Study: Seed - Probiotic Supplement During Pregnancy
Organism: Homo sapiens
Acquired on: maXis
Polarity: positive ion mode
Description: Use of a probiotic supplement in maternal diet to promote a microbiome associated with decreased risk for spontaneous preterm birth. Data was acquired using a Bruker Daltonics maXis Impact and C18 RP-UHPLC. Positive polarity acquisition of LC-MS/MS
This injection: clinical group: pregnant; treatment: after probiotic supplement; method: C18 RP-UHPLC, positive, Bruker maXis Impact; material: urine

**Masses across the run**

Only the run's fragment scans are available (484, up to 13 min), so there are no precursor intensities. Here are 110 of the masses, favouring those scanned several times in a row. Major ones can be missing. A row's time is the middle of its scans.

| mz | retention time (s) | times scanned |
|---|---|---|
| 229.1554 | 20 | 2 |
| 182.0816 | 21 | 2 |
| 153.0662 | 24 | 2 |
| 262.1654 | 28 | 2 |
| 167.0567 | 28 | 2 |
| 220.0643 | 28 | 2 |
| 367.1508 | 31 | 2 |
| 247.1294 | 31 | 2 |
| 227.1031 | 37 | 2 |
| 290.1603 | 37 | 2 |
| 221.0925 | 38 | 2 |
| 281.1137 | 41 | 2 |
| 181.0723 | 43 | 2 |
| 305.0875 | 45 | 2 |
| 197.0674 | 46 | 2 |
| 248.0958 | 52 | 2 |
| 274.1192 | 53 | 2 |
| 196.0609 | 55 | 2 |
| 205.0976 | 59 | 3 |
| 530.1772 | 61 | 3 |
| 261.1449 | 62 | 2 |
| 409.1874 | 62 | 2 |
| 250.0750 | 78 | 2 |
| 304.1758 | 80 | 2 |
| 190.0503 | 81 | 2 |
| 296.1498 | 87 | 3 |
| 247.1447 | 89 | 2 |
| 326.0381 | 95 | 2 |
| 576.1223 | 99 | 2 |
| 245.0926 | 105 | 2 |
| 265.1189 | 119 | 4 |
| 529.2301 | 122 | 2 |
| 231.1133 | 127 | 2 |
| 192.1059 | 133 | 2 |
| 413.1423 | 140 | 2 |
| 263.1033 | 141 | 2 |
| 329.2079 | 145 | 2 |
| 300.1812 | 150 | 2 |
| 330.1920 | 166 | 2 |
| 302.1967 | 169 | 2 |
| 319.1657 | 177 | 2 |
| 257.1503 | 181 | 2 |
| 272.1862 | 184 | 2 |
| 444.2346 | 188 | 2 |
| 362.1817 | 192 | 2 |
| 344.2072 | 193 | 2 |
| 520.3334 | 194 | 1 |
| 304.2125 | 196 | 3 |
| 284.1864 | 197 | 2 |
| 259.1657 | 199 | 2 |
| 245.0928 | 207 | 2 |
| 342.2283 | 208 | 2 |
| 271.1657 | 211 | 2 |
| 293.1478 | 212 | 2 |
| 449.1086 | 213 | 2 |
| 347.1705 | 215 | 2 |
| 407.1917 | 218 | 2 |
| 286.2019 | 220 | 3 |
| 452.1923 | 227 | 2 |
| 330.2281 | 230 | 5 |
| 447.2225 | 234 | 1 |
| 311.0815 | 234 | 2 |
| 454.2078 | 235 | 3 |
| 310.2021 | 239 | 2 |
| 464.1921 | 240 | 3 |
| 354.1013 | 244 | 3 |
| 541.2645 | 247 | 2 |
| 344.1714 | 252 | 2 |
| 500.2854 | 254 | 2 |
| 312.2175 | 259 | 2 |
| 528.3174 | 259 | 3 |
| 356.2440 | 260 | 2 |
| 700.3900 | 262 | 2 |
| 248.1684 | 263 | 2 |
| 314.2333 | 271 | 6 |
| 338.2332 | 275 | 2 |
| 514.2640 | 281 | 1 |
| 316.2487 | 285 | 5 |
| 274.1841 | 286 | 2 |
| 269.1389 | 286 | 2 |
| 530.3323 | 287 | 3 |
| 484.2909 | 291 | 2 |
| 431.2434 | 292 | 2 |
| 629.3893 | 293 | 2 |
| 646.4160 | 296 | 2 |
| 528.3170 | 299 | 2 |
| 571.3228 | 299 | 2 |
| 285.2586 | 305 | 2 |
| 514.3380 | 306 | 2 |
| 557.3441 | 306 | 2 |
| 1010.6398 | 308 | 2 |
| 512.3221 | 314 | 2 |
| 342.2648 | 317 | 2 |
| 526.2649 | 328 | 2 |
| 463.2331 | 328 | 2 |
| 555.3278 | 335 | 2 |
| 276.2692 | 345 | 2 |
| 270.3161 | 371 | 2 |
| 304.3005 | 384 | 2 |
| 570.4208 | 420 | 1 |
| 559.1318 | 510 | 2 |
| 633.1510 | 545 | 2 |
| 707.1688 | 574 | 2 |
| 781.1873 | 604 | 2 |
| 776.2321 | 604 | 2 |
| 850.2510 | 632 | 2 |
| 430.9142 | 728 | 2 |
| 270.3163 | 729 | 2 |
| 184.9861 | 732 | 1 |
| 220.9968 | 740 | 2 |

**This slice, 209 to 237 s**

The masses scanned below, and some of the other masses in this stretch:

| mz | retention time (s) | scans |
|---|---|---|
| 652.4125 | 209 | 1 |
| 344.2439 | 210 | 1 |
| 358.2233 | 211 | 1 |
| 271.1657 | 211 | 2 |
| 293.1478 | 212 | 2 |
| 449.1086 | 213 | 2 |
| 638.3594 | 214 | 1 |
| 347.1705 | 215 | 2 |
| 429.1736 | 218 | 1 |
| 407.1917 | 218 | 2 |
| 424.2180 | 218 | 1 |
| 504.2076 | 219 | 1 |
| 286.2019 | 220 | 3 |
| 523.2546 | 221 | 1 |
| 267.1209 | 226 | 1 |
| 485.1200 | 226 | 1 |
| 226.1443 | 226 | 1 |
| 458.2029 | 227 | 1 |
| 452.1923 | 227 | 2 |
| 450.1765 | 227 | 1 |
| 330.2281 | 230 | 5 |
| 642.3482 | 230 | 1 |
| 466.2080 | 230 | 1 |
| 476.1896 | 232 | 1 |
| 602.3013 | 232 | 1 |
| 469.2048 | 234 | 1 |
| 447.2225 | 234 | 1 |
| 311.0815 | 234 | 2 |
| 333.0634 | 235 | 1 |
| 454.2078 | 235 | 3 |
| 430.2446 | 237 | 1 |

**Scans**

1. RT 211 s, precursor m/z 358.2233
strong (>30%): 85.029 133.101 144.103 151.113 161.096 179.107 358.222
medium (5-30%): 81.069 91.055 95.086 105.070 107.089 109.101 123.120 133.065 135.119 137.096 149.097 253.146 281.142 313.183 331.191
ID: Level 3: CAR 11:2;O2 | C18H31NO6 | [M+H]+.
Fragment ions:
358.222 = C18H32NO6+ (precursor)
179.107 = C11H15O2+
161.096 = C11H13O+
151.113 = C10H15O+
149.097 = C10H13O+
144.103 = C7H14NO2+
137.096 = C9H13O+
133.101 = C10H13+
133.065 = C9H9O+
109.101 = C8H13+
105.070 = C8H9+
95.086 = C7H11+
91.055 = C7H7+
85.029 = C4H5O2+
81.069 = C6H9+

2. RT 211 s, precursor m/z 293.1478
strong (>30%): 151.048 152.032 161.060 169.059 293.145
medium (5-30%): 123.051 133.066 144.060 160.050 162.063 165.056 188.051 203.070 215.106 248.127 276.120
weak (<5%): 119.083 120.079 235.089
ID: Neutral losses: NH3 to 276.120. Candidate ion formulas, none certain: C13H22N2NaO4+, score 0.14.

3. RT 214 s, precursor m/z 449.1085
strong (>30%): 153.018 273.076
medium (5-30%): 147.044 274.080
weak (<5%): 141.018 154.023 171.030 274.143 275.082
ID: Ion formula C21H21O11+; adduct and structure open. Class: Flavonoids.
Fragment ions:
273.076 = C15H13O5+
153.018 = C7H5O4+
147.044 = C9H7O2+

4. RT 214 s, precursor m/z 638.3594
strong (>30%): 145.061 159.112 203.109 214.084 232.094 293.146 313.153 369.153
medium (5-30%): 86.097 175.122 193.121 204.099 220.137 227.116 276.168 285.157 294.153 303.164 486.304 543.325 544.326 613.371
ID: Small ions: 145.061 C5H9N2O3+.

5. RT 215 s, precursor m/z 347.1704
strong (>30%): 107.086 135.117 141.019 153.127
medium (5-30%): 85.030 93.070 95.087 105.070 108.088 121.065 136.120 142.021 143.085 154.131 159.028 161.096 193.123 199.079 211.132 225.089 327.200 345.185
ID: C16H27O8+; most likely C16H26O8 as [M+H]+. No structure assigned.
Fragment ions:
193.123 = C12H17O2+
161.096 = C11H13O+
159.028 = C6H7O5+
153.127 = C10H17O+
141.019 = C6H5O4+
135.117 = C10H15+
121.065 = C8H9O+
107.086 = C8H11+
105.070 = C8H9+
93.070 = C7H9+

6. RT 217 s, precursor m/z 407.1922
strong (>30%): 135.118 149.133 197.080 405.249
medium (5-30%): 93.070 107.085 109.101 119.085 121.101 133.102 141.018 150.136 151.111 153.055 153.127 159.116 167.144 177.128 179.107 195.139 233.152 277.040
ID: C18H31O10+; most likely C18H30O10 as [M+H]+. No structure assigned.
Fragment ions:
195.139 = C12H19O2+
179.107 = C11H15O2+
177.128 = C12H17O+
167.144 = C11H19O+
153.127 = C10H17O+
153.055 = C8H9O3+
151.111 = C10H15O+
149.133 = C11H17+
141.018 = C6H5O4+
135.118 = C10H15+
133.102 = C10H13+
121.101 = C9H13+
119.085 = C9H11+
109.101 = C8H13+
107.085 = C8H11+
93.070 = C7H9+

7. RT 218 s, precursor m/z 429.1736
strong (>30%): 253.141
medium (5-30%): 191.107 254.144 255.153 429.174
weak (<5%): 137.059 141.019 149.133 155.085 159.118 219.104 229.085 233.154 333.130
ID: Comes out with scan 6, and the two masses fit one molecule, C18H30O10, as [M+H]+ there and [M+Na]+ here. So this ion is probably C18H30NaO10+.
Fragment ions:
429.174 = C18H30NaO10+ (precursor)
253.141 = C12H22NaO4+
191.107 = C12H15O2+

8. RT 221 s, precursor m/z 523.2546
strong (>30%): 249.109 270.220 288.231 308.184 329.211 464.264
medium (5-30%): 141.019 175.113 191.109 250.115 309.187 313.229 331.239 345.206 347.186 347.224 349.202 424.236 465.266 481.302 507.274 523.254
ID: Not annotated.

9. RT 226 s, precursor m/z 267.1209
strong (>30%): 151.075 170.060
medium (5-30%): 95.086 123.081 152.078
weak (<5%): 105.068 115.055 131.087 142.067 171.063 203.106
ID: C12H20NaO5+; most likely C12H20O5 as [M+Na]+. No structure assigned. Another ion of the same compound would help confirm this.
Fragment ions:
151.075 = C9H11O2+
123.081 = C8H11O+
95.086 = C7H11+

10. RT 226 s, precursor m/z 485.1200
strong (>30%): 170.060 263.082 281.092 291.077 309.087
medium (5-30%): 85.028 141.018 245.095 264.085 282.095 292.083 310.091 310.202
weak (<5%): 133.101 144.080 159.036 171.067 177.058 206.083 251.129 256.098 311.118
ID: C23H21N2O10+; most likely C23H20N2O10 as [M+H]+. No structure assigned.
Fragment ions:
309.087 = C17H13N2O4+
291.077 = C17H11N2O3+
281.092 = C16H13N2O3+
263.082 = C16H11N2O2+
170.060 = C11H8NO+
141.018 = C6H5O4+
85.028 = C4H5O2+
Ranked candidates for C23H20N2O10 [M+H]+:
O=C(OC1OC(C(=O)O)C(O)C(O)C1O)c1cc2c([nH]c3ccccc32)c(-c2ccc(CO)o2)n1 (in silico): 0.13
O=C(O)c1cc2c3ccccc3n(C3OC(C(=O)O)C(O)C(O)C3O)c2c(-c2ccc(CO)o2)n1 (in silico): 0.03
not listed: 0.84

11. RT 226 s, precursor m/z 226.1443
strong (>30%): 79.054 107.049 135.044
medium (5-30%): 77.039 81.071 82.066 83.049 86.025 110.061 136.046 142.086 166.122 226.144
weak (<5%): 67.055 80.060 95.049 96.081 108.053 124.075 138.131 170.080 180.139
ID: Ion formula C12H20NO3+; adduct and structure open.
Fragment ions:
226.144 = C12H20NO3+ (precursor)
166.122 = C10H16NO+
142.086 = C7H12NO2+
124.075 = C7H10NO+
110.061 = C6H8NO+
107.049 = C7H7O+
86.025 = C3H4NO2+
83.049 = C5H7O+
81.071 = C6H9+
79.054 = C6H7+
77.039 = C6H5+

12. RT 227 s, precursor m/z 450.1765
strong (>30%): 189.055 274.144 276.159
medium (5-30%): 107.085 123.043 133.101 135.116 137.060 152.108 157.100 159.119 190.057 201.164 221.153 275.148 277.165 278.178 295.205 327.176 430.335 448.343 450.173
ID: C22H28NO9+; most likely C22H27NO9 as [M+H]+. No structure assigned. A better scan would help confirm this.
Fragment ions:
450.173 = C22H28NO9+ (precursor)
276.159 = C16H22NO3+
274.144 = C16H20NO3+
221.153 = C14H21O2+
201.164 = C15H21+
189.055 = C11H9O3+
152.108 = C9H14NO+
137.060 = C8H9O2+
135.116 = C10H15+
133.101 = C10H13+
107.085 = C8H11+
Ranked candidates for C22H27NO9 [M+H]+:
O=C(O)C1OC(Oc2cc(C=CC=CC(=O)N3CCCCC3)ccc2O)C(O)C(O)C1O: 0.16
O=C(O)C1OC(Oc2ccc(C=CC=CC(=O)N3CCCCC3)cc2O)C(O)C(O)C1O (in silico): 0.06
not listed: 0.78

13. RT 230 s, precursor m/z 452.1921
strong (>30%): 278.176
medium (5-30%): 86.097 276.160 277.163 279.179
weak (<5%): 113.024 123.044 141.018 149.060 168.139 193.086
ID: C22H30NO9+; most likely C22H29NO9 as [M+H]+. No structure assigned.
Fragment ions:
278.176 = C16H24NO3+
276.160 = C16H22NO3+
86.097 = C5H12N+

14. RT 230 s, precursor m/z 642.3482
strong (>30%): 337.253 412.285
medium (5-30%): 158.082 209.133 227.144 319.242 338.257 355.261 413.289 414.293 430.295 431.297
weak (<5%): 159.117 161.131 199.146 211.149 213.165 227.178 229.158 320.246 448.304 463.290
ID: [M+H]+ of C32H51NO12; a weak lead is CC(CCC(=O)NCC(=O)O)C1CCC2C3C(O)CC4CC(OC5OC(C(=O)O)C(O)C(O)C5O)CCC4(C)C3CC(O)C12C or something close to it. Class: Steroids and steroid derivatives.
Fragment ions:
430.295 = C26H40NO4+
412.285 = C26H38NO3+
337.253 = C24H33O+
319.242 = C24H31+
227.144 = C16H19O+
209.133 = C16H17+
159.117 = C12H15+
158.082 = C7H12NO3+
Ranked candidates for C32H51NO12 [M+H]+:
CC(CCC(=O)NCC(=O)O)C1CCC2C3C(O)CC4CC(OC5OC(C(=O)O)C(O)C(O)C5O)CCC4(C)C3CC(O)C12C: 0.41
CC(CCC(=O)NCC(=O)O)C1CCC2C3C(O)CC4CC(O)CCC4(C)C3CC(OC3OC(C(=O)O)C(O)C(O)C3O)C12C (in silico): 0.04
CC(CCC(=O)NCC(=O)O)C1CCC2C3CCC4CC(OC5OC(C(=O)O)C(O)C(O)C5O)CC(O)C4(C)C3CC(O)C12C: 0.04
not listed: 0.51

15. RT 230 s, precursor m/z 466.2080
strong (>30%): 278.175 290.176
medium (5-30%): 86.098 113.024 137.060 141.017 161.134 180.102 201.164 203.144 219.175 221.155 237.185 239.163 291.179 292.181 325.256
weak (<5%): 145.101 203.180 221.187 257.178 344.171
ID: Ion formula probably C23H32NO9+.
Fragment ions:
344.171 = C16H26NO7+
290.176 = C17H24NO3+
278.175 = C16H24NO3+
237.185 = C15H25O2+
221.155 = C14H21O2+
219.175 = C15H23O+
203.180 = C15H23+
203.144 = C14H19O+
201.164 = C15H21+
180.102 = C10H14NO2+
161.134 = C12H17+
145.101 = C11H13+
137.060 = C8H9O2+
113.024 = C5H5O3+
86.098 = C5H12N+

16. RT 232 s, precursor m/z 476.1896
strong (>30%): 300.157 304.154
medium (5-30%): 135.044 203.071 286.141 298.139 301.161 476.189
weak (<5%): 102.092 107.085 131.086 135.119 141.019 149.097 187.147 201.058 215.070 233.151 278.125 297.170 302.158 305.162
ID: C22H31NNaO9+; most likely C22H31NO9 as [M+Na]+. No structure assigned. Another ion of the same compound would help confirm this.
Fragment ions:
476.189 = C22H31NNaO9+ (precursor)
300.157 = C16H23NNaO3+
286.141 = C15H21NNaO3+
203.071 = C12H11O3+
135.044 = C8H7O2+

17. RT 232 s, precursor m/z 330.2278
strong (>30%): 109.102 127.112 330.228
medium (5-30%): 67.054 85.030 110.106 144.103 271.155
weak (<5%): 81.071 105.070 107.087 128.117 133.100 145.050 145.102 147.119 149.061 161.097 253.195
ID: C17H32NO5+; most likely C17H31NO5 as [M+H]+. No structure assigned.
Fragment ions:
330.228 = C17H32NO5+ (precursor)
271.155 = C14H23O5+
144.103 = C7H14NO2+
127.112 = C8H15O+
109.102 = C8H13+
85.030 = C4H5O2+
67.054 = C5H7+

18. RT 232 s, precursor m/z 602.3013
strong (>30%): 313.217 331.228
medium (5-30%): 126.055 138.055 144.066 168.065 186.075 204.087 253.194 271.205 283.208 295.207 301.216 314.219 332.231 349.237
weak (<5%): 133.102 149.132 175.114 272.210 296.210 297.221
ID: Small ions: 144.066 C6H10NO3+, 138.055 C7H8NO2+, 126.055 C6H8NO2+.

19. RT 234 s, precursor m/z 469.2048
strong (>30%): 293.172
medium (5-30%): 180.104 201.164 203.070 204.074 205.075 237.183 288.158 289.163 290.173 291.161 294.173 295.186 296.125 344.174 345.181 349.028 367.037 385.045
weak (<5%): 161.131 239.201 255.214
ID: Ion formula probably C21H34NaO10+.

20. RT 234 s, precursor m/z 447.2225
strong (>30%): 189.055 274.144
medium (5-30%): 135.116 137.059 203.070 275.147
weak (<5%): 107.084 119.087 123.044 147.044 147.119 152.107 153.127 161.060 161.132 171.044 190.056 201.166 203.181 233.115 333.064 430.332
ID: Ion formula probably C21H35O10+. A better scan would help confirm this. Much of the strong signal is not assigned to this ion.

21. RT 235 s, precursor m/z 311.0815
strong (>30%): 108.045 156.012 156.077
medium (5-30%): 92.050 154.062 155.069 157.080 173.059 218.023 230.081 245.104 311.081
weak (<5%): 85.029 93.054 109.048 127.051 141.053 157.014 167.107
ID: [M+H]+ of C12H14N4O4S, probably Sulfadimethoxine, COc1cc(NS(=O)(=O)c2ccc(N)cc2)nc(OC)n1. Class: Benzene and substituted derivatives.
Fragment ions:
311.081 = C12H15N4O4S+ (precursor)
245.104 = C12H13N4O2+
218.023 = C6H8N3O4S+ from *S(=O)(=O)Nc1cc(OC)nc(OC)n1
173.059 = C9H7N3O+•
156.077 = C6H10N3O2+ from *Nc1cc(OC)nc(OC)n1
156.012 = C6H6NO2S+ from *S(=O)(=O)c1ccc(N)cc1
154.062 = C6H8N3O2+ from *Nc1cc(OC)nc(OC)n1
127.051 = C5H7N2O2+
108.045 = C6H6NO+
92.050 = C6H6N+ from *c1ccc(N)cc1
85.029 = C4H5O2+
Ranked candidates for C12H14N4O4S [M+H]+:
Sulfadimethoxine, COc1cc(NS(=O)(=O)c2ccc(N)cc2)nc(OC)n1: 0.79
sulphamoprine, COc1cc(OC)nc(NS(=O)(=O)c2ccc(N)cc2)n1: 0.09
Sulfadoxine, COc1ncnc(NS(=O)(=O)c2ccc(N)cc2)c1OC: 0.05
not listed: 0.07

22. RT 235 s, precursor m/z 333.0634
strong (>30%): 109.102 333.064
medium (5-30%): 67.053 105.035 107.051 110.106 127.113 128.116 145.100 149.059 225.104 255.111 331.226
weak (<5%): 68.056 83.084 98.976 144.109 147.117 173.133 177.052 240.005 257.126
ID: Appears at about the same time as scan 21, and the two masses fit one molecule, C12H14N4O4S, as [M+H]+ there and [M+Na]+ here. The ion is then C12H14N4NaO4S+.

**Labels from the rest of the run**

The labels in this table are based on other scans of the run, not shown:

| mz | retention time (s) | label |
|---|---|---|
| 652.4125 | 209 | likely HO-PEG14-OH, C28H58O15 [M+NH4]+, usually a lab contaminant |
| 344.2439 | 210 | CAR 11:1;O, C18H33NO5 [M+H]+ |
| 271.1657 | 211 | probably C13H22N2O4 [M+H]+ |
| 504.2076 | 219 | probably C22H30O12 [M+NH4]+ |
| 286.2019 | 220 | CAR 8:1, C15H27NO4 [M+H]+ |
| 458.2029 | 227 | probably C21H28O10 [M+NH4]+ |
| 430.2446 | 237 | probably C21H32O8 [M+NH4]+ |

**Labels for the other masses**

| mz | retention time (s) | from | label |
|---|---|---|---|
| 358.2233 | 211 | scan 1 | CAR 11:2;O2, C18H31NO6 [M+H]+ |
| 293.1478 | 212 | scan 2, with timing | probably [M+Na]+ of the molecule that gives 271.1657 (C13H22N2O4) |
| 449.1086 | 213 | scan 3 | C21H21O11+ |
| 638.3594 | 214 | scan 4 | unknown |
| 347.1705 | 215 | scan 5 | probably C16H26O8 [M+H]+ |
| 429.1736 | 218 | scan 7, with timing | probably [M+Na]+ of the molecule that gives 407.1917 (C18H30O10) |
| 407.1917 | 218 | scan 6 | probably C18H30O10 [M+H]+ |
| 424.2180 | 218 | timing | probably [M+NH4]+ of the molecule that gives 407.1917 (C18H30O10) |
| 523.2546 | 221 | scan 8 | unknown |
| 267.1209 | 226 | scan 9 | probably C12H20O5 [M+Na]+ |
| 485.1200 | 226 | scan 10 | probably C23H20N2O10 [M+H]+ |
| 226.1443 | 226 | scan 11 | C12H20NO3+ |
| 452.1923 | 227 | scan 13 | probably C22H29NO9 [M+H]+ |
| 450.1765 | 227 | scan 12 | probably C22H27NO9 [M+H]+ |
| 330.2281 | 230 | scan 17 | probably C17H31NO5 [M+H]+ |
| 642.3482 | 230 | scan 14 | tentatively CC(CCC(=O)NCC(=O)O)C1CCC2C3C(O)CC4CC(OC5OC(C(=O)O)C(O)C(O)C5O)CCC4(C)C3CC(O)C12C or an isomer, C32H51NO12 [M+H]+ |
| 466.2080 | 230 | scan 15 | tentatively C23H32NO9+ |
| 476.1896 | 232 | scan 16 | probably C22H31NO9 [M+Na]+ |
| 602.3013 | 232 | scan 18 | unknown |
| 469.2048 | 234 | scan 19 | tentatively C21H34NaO10+ |
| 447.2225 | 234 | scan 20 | tentatively C21H35O10+ (the spectrum may be mixed) |
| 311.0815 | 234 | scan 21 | likely Sulfadimethoxine, C12H14N4O4S [M+H]+, often an added standard |
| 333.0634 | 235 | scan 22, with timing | probably [M+Na]+ of the molecule that gives 311.0815 (likely Sulfadimethoxine), often an added standard |
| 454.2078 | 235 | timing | probably [M+H]+ of the molecule that gives 476.1896 (C22H31NO9) |

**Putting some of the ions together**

- At 211 s, 2 masses probably come from one molecule, C13H22N2O4: 271.1657 [M+H]+ and 293.1478 [M+Na]+.
- At 218 s, 3 masses probably come from one molecule, C18H30O10: 407.1917 [M+H]+, 429.1736 [M+Na]+ and 424.2180 [M+NH4]+.
- At 232 s, 2 masses probably come from one molecule, C22H31NO9: 476.1896 [M+Na]+ and 454.2078 [M+H]+.
- At 234 s, 2 masses probably come from one molecule, likely Sulfadimethoxine (C12H14N4O4S), often an added standard: 311.0815 [M+H]+ and 333.0634 [M+Na]+.